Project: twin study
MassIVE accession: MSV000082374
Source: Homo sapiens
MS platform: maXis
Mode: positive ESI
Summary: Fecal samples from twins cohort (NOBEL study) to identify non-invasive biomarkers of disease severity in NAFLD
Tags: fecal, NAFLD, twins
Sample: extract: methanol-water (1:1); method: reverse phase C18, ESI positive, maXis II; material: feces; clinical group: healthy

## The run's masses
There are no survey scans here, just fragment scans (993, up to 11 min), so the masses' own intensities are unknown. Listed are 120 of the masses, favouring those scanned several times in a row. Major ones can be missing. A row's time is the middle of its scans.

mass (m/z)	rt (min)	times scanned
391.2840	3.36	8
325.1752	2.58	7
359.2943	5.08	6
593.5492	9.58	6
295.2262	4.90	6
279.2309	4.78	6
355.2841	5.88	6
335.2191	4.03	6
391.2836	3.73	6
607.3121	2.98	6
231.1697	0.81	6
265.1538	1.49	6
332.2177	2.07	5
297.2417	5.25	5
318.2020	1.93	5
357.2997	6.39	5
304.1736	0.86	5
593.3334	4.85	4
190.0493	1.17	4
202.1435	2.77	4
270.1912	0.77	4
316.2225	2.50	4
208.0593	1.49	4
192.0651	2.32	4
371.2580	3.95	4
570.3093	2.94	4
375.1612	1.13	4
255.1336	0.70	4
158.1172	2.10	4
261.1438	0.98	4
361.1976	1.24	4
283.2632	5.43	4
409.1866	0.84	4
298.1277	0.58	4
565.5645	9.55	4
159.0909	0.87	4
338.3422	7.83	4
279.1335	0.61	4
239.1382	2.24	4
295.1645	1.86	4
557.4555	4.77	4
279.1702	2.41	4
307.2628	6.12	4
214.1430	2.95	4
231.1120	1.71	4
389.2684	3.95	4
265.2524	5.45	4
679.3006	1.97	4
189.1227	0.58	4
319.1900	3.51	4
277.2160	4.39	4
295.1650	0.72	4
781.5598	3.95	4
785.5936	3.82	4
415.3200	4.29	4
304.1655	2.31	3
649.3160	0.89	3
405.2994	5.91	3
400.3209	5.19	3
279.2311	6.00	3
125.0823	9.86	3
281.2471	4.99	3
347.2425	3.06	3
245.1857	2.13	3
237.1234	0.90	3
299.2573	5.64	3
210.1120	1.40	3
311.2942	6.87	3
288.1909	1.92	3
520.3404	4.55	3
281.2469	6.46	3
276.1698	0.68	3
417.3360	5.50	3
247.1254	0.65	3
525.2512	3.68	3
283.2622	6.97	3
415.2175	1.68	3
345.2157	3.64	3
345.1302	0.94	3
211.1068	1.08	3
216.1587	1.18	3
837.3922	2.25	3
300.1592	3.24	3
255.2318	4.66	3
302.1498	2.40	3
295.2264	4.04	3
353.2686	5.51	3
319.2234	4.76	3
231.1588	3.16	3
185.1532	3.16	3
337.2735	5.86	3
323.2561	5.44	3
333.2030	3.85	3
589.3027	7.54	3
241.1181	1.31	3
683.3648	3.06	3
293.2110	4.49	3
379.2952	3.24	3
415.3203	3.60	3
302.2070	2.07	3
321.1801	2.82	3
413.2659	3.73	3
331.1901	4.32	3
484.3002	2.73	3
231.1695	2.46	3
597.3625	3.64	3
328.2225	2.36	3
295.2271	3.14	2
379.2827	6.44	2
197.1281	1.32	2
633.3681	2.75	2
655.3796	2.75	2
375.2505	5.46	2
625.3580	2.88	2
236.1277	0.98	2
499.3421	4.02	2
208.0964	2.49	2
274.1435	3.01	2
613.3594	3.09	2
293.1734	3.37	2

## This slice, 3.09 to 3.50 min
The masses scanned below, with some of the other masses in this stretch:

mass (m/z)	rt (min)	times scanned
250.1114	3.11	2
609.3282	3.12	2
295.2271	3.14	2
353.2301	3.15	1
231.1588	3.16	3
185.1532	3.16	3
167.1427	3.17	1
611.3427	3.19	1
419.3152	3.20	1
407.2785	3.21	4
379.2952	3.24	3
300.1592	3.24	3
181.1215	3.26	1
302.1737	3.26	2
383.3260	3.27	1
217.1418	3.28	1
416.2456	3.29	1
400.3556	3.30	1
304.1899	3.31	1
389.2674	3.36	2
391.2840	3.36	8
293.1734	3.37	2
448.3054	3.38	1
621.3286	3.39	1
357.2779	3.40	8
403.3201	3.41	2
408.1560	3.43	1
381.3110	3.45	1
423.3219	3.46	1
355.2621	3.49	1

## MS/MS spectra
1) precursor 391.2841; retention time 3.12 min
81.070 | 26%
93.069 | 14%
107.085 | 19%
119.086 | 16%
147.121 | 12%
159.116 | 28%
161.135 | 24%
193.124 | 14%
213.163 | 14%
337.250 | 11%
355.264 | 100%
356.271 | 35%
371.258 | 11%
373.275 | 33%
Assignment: Ion formula C24H39O4+; adduct and structure open. Confidence 0.98. Class: Steroids and steroid derivatives.
Ranked candidates:
- 3beta-Hydroxy-11-oxo-5beta-cholan-24-oic Acid, CC(CCC(=O)O)C1CCC2C3CCC4CC(O)CCC4(C)C3C(=O)CC12C as [M+H]+, p=0.06
- 7alpha-hydroxy-3-oxo-5beta-cholan-24-oate, CC(CCC(=O)O)C1CCC2C3C(O)CC4CC(=O)CCC4(C)C3CCC12C as [M+H]+, p=0.04
- 6a,12a-Dihydroxylithocholic acid, CC(CCC(=O)O)C1CCC2C3CC(O)C4CC(O)CCC4(C)C3CC(O)C12C as [M+H-H2O]+, p=0.04
- 3alpha,11beta,12beta-Trihydroxy-5beta-cholan-24-oic Acid, CC(CCC(=O)O)C1CCC2C3CCC4CC(O)CCC4(C)C3C(O)C(O)C12C as [M+H-H2O]+, p=0.04
- none of these, p=0.82
Annotated peaks:
- 356.271 C24H36O2+•
- 355.264 C24H35O2+
- 337.250 C24H33O+
- 213.163 C16H21+
- 159.116 C12H15+
- 107.085 C8H11+
- 93.069 C7H9+
- 81.070 C6H9+

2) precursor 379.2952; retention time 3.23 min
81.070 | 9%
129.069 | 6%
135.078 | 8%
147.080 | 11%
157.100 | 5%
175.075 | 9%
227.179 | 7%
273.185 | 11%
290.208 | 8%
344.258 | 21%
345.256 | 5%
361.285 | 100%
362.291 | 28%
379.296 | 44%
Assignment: Likely formula C22H38N2O3 ([M+H]+, ion C22H39N2O3+). Confidence 0.77.
Annotated peaks:
- 379.296 C22H39N2O3+ precursor
- 361.285 C22H37N2O2+
- 344.258 C22H34NO2+
- 175.075 C11H11O2+
- 157.100 C12H13+
- 147.080 C10H11O+
- 129.069 C10H9+
- 81.070 C6H9+

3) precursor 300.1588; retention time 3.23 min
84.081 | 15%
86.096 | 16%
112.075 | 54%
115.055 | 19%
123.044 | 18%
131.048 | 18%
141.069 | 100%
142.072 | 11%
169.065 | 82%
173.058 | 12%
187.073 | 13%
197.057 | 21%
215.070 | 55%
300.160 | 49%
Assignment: Tentatively O=C(C=CC=CC=Cc1ccc(O)c(O)c1)N1CCCCC1 (C18H21NO3, [M+H]+). Confidence 0.52.
Ranked candidates for C18H21NO3 [M+H]+:
- O=C(C=CC=CC=Cc1ccc(O)c(O)c1)N1CCCCC1, p=0.52
- none of these, p=0.48
Annotated peaks:
- 300.160 C18H22NO3+ precursor
- 215.070 C13H11O3+
- 173.058 C11H9O2+
- 169.065 C12H9O+
- 141.069 C11H9+
- 131.048 C9H7O+
- 123.044 C7H7O2+
- 115.055 C9H7+
- 112.075 C6H10NO+
- 86.096 C5H12N+
- 84.081 C5H10N+

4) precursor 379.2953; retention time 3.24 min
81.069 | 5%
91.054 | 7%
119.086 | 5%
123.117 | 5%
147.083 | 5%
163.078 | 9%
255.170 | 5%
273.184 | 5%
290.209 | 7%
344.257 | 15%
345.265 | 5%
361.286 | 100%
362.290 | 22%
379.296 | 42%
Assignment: Likely formula C22H38N2O3 ([M+H]+, ion C22H39N2O3+).

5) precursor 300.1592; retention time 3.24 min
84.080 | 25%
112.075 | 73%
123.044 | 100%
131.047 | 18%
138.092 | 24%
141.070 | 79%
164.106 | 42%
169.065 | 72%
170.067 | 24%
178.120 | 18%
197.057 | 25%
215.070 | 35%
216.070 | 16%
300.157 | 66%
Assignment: Likely formula C18H21NO3 ([M+H]+, ion C18H22NO3+). Confidence 0.79.
Ranked candidates for C18H21NO3 [M+H]+:
- O=C(C=CC=CC=Cc1ccc(O)c(O)c1)N1CCCCC1, p=0.27
- CC(C=CC(=O)N1CCCCC1)=Cc1ccc2c(c1)OCO2, p=0.13
- O=C(C=CC=CCc1ccc2c(c1)OCO2)N1CCCCC1 (in silico), p=0.04
- none of these, p=0.56
Annotated peaks:
- 300.157 C18H22NO3+ precursor
- 215.070 C13H11O3+
- 169.065 C12H9O+
- 164.106 C10H14NO+
- 141.070 C11H9+
- 123.044 C7H7O2+
- 112.075 C6H10NO+
- 84.080 C5H10N+

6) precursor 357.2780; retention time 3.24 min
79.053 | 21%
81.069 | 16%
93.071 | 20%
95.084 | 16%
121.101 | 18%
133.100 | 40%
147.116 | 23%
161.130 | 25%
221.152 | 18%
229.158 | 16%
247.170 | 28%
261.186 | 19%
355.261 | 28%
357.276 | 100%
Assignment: Ion formula C24H37O2+; adduct and structure open.

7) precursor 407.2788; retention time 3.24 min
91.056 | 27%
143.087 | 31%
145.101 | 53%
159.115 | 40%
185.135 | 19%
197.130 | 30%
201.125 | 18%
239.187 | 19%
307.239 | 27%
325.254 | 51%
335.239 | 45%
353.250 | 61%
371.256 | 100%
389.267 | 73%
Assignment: Likely 3-alpha-7-beta-12-keto, CC(CCC(=O)O)C1CCC2C3C(O)CC4CC(O)CCC4(C)C3CC(=O)C12C or a close isomer (C24H38O5, [M+H]+).

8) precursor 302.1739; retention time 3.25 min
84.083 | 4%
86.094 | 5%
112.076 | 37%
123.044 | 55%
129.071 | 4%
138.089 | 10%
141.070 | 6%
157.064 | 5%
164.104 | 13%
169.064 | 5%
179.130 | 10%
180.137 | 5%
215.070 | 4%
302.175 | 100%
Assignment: Best ion formula, uncertain: C18H24NO3+. Confidence 0.67.
Annotated peaks:
- 302.175 C18H24NO3+ precursor
- 215.070 C13H11O3+
- 180.137 C11H18NO+
- 179.130 C11H17NO+•
- 169.064 C12H9O+
- 157.064 C11H9O+
- 141.070 C11H9+
- 123.044 C7H7O2+
- 112.076 C6H10NO+

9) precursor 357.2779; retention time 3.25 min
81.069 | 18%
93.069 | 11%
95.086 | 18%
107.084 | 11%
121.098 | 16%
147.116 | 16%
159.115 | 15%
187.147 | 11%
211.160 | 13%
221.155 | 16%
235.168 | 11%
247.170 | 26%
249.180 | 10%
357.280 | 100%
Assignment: Best ion formula, uncertain: C24H37O2+. A better scan would help confirm this.

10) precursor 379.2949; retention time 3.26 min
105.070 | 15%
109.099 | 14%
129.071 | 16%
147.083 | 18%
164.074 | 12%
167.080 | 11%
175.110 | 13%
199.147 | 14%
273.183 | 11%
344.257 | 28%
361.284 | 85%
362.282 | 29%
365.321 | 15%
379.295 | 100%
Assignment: Best ion formula, uncertain: C22H39N2O3+. Confidence 0.56.
Annotated peaks:
- 379.295 C22H39N2O3+ precursor
- 361.284 C22H37N2O2+
- 344.257 C22H34NO2+
- 199.147 C15H19+
- 175.110 C12H15O+
- 167.080 C8H11N2O2+
- 105.070 C8H9+

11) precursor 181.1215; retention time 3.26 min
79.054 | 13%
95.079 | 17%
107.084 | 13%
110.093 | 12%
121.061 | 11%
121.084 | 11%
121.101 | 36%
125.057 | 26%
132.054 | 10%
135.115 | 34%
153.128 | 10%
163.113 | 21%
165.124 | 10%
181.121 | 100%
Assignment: Likely formula C11H16O2 ([M+H]+, ion C11H17O2+).

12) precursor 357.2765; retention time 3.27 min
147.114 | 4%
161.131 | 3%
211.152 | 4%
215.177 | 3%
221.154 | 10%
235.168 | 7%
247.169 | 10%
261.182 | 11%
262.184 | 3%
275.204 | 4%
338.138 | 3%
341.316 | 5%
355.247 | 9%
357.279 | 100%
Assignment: Best ion formula, uncertain: C24H37O2+.

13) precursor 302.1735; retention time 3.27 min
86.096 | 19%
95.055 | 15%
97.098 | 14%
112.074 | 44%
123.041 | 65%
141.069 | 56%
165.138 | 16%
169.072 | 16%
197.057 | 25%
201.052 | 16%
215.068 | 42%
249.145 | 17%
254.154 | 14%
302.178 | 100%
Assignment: Fragments with one fitting formula: 165.138 C10H17N2+, 141.069 C11H9+, 86.096 C5H12N+. No formula scored well. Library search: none.

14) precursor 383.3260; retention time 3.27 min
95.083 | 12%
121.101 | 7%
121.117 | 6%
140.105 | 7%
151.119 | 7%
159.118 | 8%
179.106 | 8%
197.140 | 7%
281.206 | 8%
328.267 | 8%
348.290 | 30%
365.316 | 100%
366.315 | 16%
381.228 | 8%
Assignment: Best ion formula, uncertain: C22H43N2O3+. Confidence 0.80.
Annotated peaks:
- 365.316 C22H41N2O2+
- 348.290 C22H38NO2+
- 179.106 C11H15O2+
- 140.105 C8H14NO+
- 121.101 C9H13+

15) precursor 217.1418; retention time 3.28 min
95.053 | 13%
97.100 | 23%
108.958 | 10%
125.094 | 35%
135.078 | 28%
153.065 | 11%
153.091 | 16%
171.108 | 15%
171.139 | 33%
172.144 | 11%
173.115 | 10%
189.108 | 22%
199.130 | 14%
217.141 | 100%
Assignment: Ion formula C11H21O4+; adduct and structure open. A better scan would help confirm this.

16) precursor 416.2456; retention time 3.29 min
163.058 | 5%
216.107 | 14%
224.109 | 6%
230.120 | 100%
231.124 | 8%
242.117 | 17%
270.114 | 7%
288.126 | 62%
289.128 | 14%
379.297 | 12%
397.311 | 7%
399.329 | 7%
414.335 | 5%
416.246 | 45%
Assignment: Best ion formula, uncertain: C21H38NO5S+. The call may need more than this one scan. Confidence 0.73.
Annotated peaks:
- 416.246 C21H38NO5S+ precursor
- 288.126 C13H22NO4S+
- 270.114 C13H20NO3S+
- 230.120 C11H20NO2S+
- 224.109 C12H18NOS+
- 163.058 C10H11S+

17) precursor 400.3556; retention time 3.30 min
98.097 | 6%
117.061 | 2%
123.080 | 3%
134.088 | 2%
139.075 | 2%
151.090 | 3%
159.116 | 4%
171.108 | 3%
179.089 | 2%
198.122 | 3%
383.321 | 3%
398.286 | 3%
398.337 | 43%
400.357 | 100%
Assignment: Best ion formula, uncertain: C27H46NO+.

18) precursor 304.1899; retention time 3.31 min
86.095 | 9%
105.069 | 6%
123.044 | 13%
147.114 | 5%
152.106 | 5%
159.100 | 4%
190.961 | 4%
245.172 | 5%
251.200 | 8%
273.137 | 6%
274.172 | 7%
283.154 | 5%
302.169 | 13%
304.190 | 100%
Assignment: Best ion formula, uncertain: C18H26NO3+.

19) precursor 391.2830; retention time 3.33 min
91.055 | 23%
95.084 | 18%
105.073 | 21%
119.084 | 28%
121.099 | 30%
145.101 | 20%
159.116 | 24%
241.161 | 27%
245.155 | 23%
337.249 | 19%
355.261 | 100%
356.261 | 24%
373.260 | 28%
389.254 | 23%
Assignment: Ion formula C24H39O4+; adduct and structure open. Some main peaks are unassigned, so the spectrum may be mixed.

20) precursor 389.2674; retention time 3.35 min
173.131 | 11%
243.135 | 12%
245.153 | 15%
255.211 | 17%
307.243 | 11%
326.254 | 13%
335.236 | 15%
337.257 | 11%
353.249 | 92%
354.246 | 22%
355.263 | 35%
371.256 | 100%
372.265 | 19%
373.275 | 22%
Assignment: Ion formula C24H37O4+; adduct and structure open.

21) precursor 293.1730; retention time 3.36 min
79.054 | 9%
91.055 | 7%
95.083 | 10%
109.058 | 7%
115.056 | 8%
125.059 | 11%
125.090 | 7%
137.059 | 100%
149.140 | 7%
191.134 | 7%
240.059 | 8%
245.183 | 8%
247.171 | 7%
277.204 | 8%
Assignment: Ion formula C17H25O4+; adduct and structure open. Confidence 0.97.
Ranked candidates for C17H24O4 [M+H]+:
- Gingerdione, CCCCCC(=O)CC(=O)CCc1ccc(O)c(OC)c1, p=0.07
- 1-(4-hydroxy-3-methoxyphenyl)-7,7-dimethyloctane-3,5-dione, COc1cc(CCC(=O)CC(=O)CC(C)(C)C)ccc1O, p=0.03
- none of these, p=0.90
Annotated peaks:
- 137.059 C8H9O2+
- 125.059 C7H9O2+
- 79.054 C6H7+

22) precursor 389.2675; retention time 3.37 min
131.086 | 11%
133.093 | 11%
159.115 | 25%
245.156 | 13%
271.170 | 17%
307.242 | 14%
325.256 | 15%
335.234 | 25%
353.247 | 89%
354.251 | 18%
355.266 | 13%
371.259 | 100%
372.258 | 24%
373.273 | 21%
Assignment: Ion formula C24H37O4+; adduct and structure open.

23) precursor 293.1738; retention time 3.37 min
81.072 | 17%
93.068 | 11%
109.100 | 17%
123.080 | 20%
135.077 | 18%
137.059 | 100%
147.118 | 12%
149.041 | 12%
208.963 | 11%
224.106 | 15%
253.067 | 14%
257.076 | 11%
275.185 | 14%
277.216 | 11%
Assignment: Likely formula C17H24O4 ([M+H]+, ion C17H25O4+).

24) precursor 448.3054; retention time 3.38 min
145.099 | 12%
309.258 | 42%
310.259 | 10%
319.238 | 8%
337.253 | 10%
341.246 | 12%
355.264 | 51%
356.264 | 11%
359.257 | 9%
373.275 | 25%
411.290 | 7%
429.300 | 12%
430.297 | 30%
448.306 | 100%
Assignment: Ion formula C26H42NO5+; adduct and structure open. A better scan would help confirm this.

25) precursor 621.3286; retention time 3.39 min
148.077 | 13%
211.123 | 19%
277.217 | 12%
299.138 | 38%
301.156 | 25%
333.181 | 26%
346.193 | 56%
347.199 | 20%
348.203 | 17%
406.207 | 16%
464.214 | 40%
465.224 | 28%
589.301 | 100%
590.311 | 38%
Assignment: Losses from the precursor: CH4O to 589.301. No formula scored well. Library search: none.

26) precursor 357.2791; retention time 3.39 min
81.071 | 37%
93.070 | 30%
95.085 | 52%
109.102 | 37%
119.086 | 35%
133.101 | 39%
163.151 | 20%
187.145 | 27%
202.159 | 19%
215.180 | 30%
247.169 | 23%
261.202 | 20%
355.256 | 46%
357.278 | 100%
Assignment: Best ion formula, uncertain: C24H37O2+.

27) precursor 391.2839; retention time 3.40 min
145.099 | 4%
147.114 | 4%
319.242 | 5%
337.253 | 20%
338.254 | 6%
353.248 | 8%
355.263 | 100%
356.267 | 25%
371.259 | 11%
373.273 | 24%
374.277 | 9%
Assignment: Tentative: cholic acid (C24H40O5, [M+H-H2O]+), CC(CCC(=O)O)C1CCC2C3C(O)CC4CC(O)CCC4(C)C3CC(O)C12C, or a close isomer.
Annotated peaks:
- 373.273 C24H37O3+
- 355.263 C24H35O2+
- 337.253 C24H33O+
- 319.242 C24H31+

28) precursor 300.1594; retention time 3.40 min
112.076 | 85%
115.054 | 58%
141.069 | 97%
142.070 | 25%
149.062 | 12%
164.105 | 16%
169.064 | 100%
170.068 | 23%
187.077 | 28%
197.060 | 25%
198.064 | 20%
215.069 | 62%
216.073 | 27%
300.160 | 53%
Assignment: Best ion formula, uncertain: C18H22NO3+. Confidence 0.82.
Annotated peaks:
- 300.160 C18H22NO3+ precursor
- 215.069 C13H11O3+
- 197.060 C13H9O2+
- 169.064 C12H9O+
- 141.069 C11H9+
- 115.054 C9H7+
- 112.076 C6H10NO+

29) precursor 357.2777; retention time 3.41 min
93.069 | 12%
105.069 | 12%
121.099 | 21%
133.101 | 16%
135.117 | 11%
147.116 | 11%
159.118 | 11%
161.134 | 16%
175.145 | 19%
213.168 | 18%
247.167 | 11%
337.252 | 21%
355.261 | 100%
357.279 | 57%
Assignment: Best ion formula, uncertain: C24H37O2+.

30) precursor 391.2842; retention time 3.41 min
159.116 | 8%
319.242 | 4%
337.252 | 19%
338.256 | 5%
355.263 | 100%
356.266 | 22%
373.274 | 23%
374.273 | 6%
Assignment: Likely cholic acid, CC(CCC(=O)O)C1CCC2C3C(O)CC4CC(O)CCC4(C)C3CC(O)C12C or a close isomer (C24H40O5, [M+H-H2O]+). Confidence 0.76. Class: Steroids and steroid derivatives.
Ranked candidates:
- cholic acid, CC(CCC(=O)O)C1CCC2C3C(O)CC4CC(O)CCC4(C)C3CC(O)C12C as [M+H-H2O]+, p=0.36
- CC(CCC(=O)O)C1CCC2C3CCC4CC(O)CCC4(C)C34OC4CC12C as [M+H]+, p=0.04
- 3beta-Hydroxy-11-oxo-5beta-cholan-24-oic Acid, CC(CCC(=O)O)C1CCC2C3CCC4CC(O)CCC4(C)C3C(=O)CC12C as [M+H]+, p=0.04
- CC(CCC(=O)O)C1CCC2C3C(O)CC4CC(O)CCC4(C)C3C(O)CC12C as [M+H-H2O]+, p=0.04
- 3alpha,12alpha,15alpha-Trihydroxy-5beta-cholan-24-oic Acid, CC(CCC(=O)O)C1CC(O)C2C3CCC4CC(O)CCC4(C)C3CC(O)C12C as [M+H-H2O]+, p=0.04
- none of these, p=0.48
Annotated peaks:
- 373.274 C24H37O3+
- 355.263 C24H35O2+
- 337.252 C24H33O+
- 319.242 C24H31+
- 159.116 C12H15+

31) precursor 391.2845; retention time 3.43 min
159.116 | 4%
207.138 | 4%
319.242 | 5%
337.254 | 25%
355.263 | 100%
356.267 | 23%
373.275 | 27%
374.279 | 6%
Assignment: Tentatively 12-Ketolithocholic acid, CC(CCC(=O)O)C1CCC2C3CCC4CC(O)CCC4(C)C3CC(=O)C12C (C24H38O4, [M+H]+). Confidence 0.58.
Ranked candidates for C24H38O4 [M+H]+:
- 12-Ketolithocholic acid, CC(CCC(=O)O)C1CCC2C3CCC4CC(O)CCC4(C)C3CC(=O)C12C, p=0.58
- CC(CCC(=O)O)C1CCC2C3CCC4CCCCC4(C)C3C(=O)C(O)C12C, p=0.07
- 3beta-Hydroxy-11-oxo-5beta-cholan-24-oic Acid, CC(CCC(=O)O)C1CCC2C3CCC4CC(O)CCC4(C)C3C(=O)CC12C, p=0.04
- 3a,7k-chenodeoxy-cholic-acid, CC(CCC(=O)O)C1CCC2C3C(=O)CC4CC(O)CCC4(C)C3CCC12C, p=0.04
- 7beta-Hydroxy-12-oxo-5beta-cholan-24-oic Acid, CC(CCC(=O)O)C1CCC2C3C(O)CC4CCCCC4(C)C3CC(=O)C12C, p=0.04
- none of these, p=0.23
Annotated peaks:
- 373.275 C24H37O3+
- 355.263 C24H35O2+
- 319.242 C24H31+
- 207.138 C13H19O2+
- 159.116 C12H15+

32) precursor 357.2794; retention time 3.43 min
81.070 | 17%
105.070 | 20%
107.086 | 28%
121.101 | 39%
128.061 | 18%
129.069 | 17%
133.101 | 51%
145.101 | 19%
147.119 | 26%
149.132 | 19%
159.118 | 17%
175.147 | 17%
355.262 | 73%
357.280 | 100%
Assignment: Fragments with one fitting formula: 149.132 C11H17+, 145.101 C11H13+, 133.101 C10H13+, 129.069 C10H9+, 121.101 C9H13+, 105.070 C8H9+, 81.070 C6H9+. Candidate ion formulas, none certain: C24H37O2+ 0.24. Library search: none.

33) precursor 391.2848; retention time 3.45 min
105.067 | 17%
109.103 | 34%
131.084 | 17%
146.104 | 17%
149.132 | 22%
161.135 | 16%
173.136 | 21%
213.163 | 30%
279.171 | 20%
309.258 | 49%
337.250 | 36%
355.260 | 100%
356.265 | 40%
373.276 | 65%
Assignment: Ion formula C24H39O4+; adduct and structure open.

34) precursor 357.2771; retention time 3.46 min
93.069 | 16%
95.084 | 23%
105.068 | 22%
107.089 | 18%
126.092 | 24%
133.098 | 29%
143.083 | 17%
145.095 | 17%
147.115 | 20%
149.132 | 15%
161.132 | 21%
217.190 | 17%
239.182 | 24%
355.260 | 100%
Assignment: Best ion formula, uncertain: C24H37O2+. Some main peaks are unassigned, so the spectrum may be mixed.

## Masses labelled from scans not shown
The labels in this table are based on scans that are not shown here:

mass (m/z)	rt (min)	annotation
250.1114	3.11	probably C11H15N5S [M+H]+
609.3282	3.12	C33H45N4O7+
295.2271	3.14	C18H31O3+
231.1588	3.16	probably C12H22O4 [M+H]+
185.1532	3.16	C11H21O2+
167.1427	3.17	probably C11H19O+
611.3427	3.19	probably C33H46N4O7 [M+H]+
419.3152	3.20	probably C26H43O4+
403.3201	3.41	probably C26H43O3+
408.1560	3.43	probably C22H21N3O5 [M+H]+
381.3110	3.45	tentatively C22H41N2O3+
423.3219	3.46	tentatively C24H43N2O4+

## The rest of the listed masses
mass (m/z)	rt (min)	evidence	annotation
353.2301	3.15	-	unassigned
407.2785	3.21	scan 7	likely 3-alpha-7-beta-12-keto or an isomer, C24H38O5 [M+H]+
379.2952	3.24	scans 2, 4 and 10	probably C22H38N2O3 [M+H]+
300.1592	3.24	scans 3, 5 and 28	tentatively O=C(C=CC=CC=Cc1ccc(O)c(O)c1)N1CCCCC1, C18H21NO3 [M+H]+
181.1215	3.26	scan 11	probably C11H16O2 [M+H]+
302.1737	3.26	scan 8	tentatively C18H24NO3+
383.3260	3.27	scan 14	tentatively C22H43N2O3+
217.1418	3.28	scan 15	probably C11H21O4+
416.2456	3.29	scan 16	tentatively C21H38NO5S+
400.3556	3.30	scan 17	tentatively C27H46NO+
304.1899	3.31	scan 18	tentatively C18H26NO3+
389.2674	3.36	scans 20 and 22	probably C24H37O4+
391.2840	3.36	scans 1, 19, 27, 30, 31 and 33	likely cholic acid or an isomer, C24H40O5 [M+H-H2O]+
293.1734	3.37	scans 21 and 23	probably C17H24O4 [M+H]+
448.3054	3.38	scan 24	probably C26H42NO5+
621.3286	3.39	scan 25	unassigned
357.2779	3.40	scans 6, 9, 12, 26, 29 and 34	probably C24H37O2+
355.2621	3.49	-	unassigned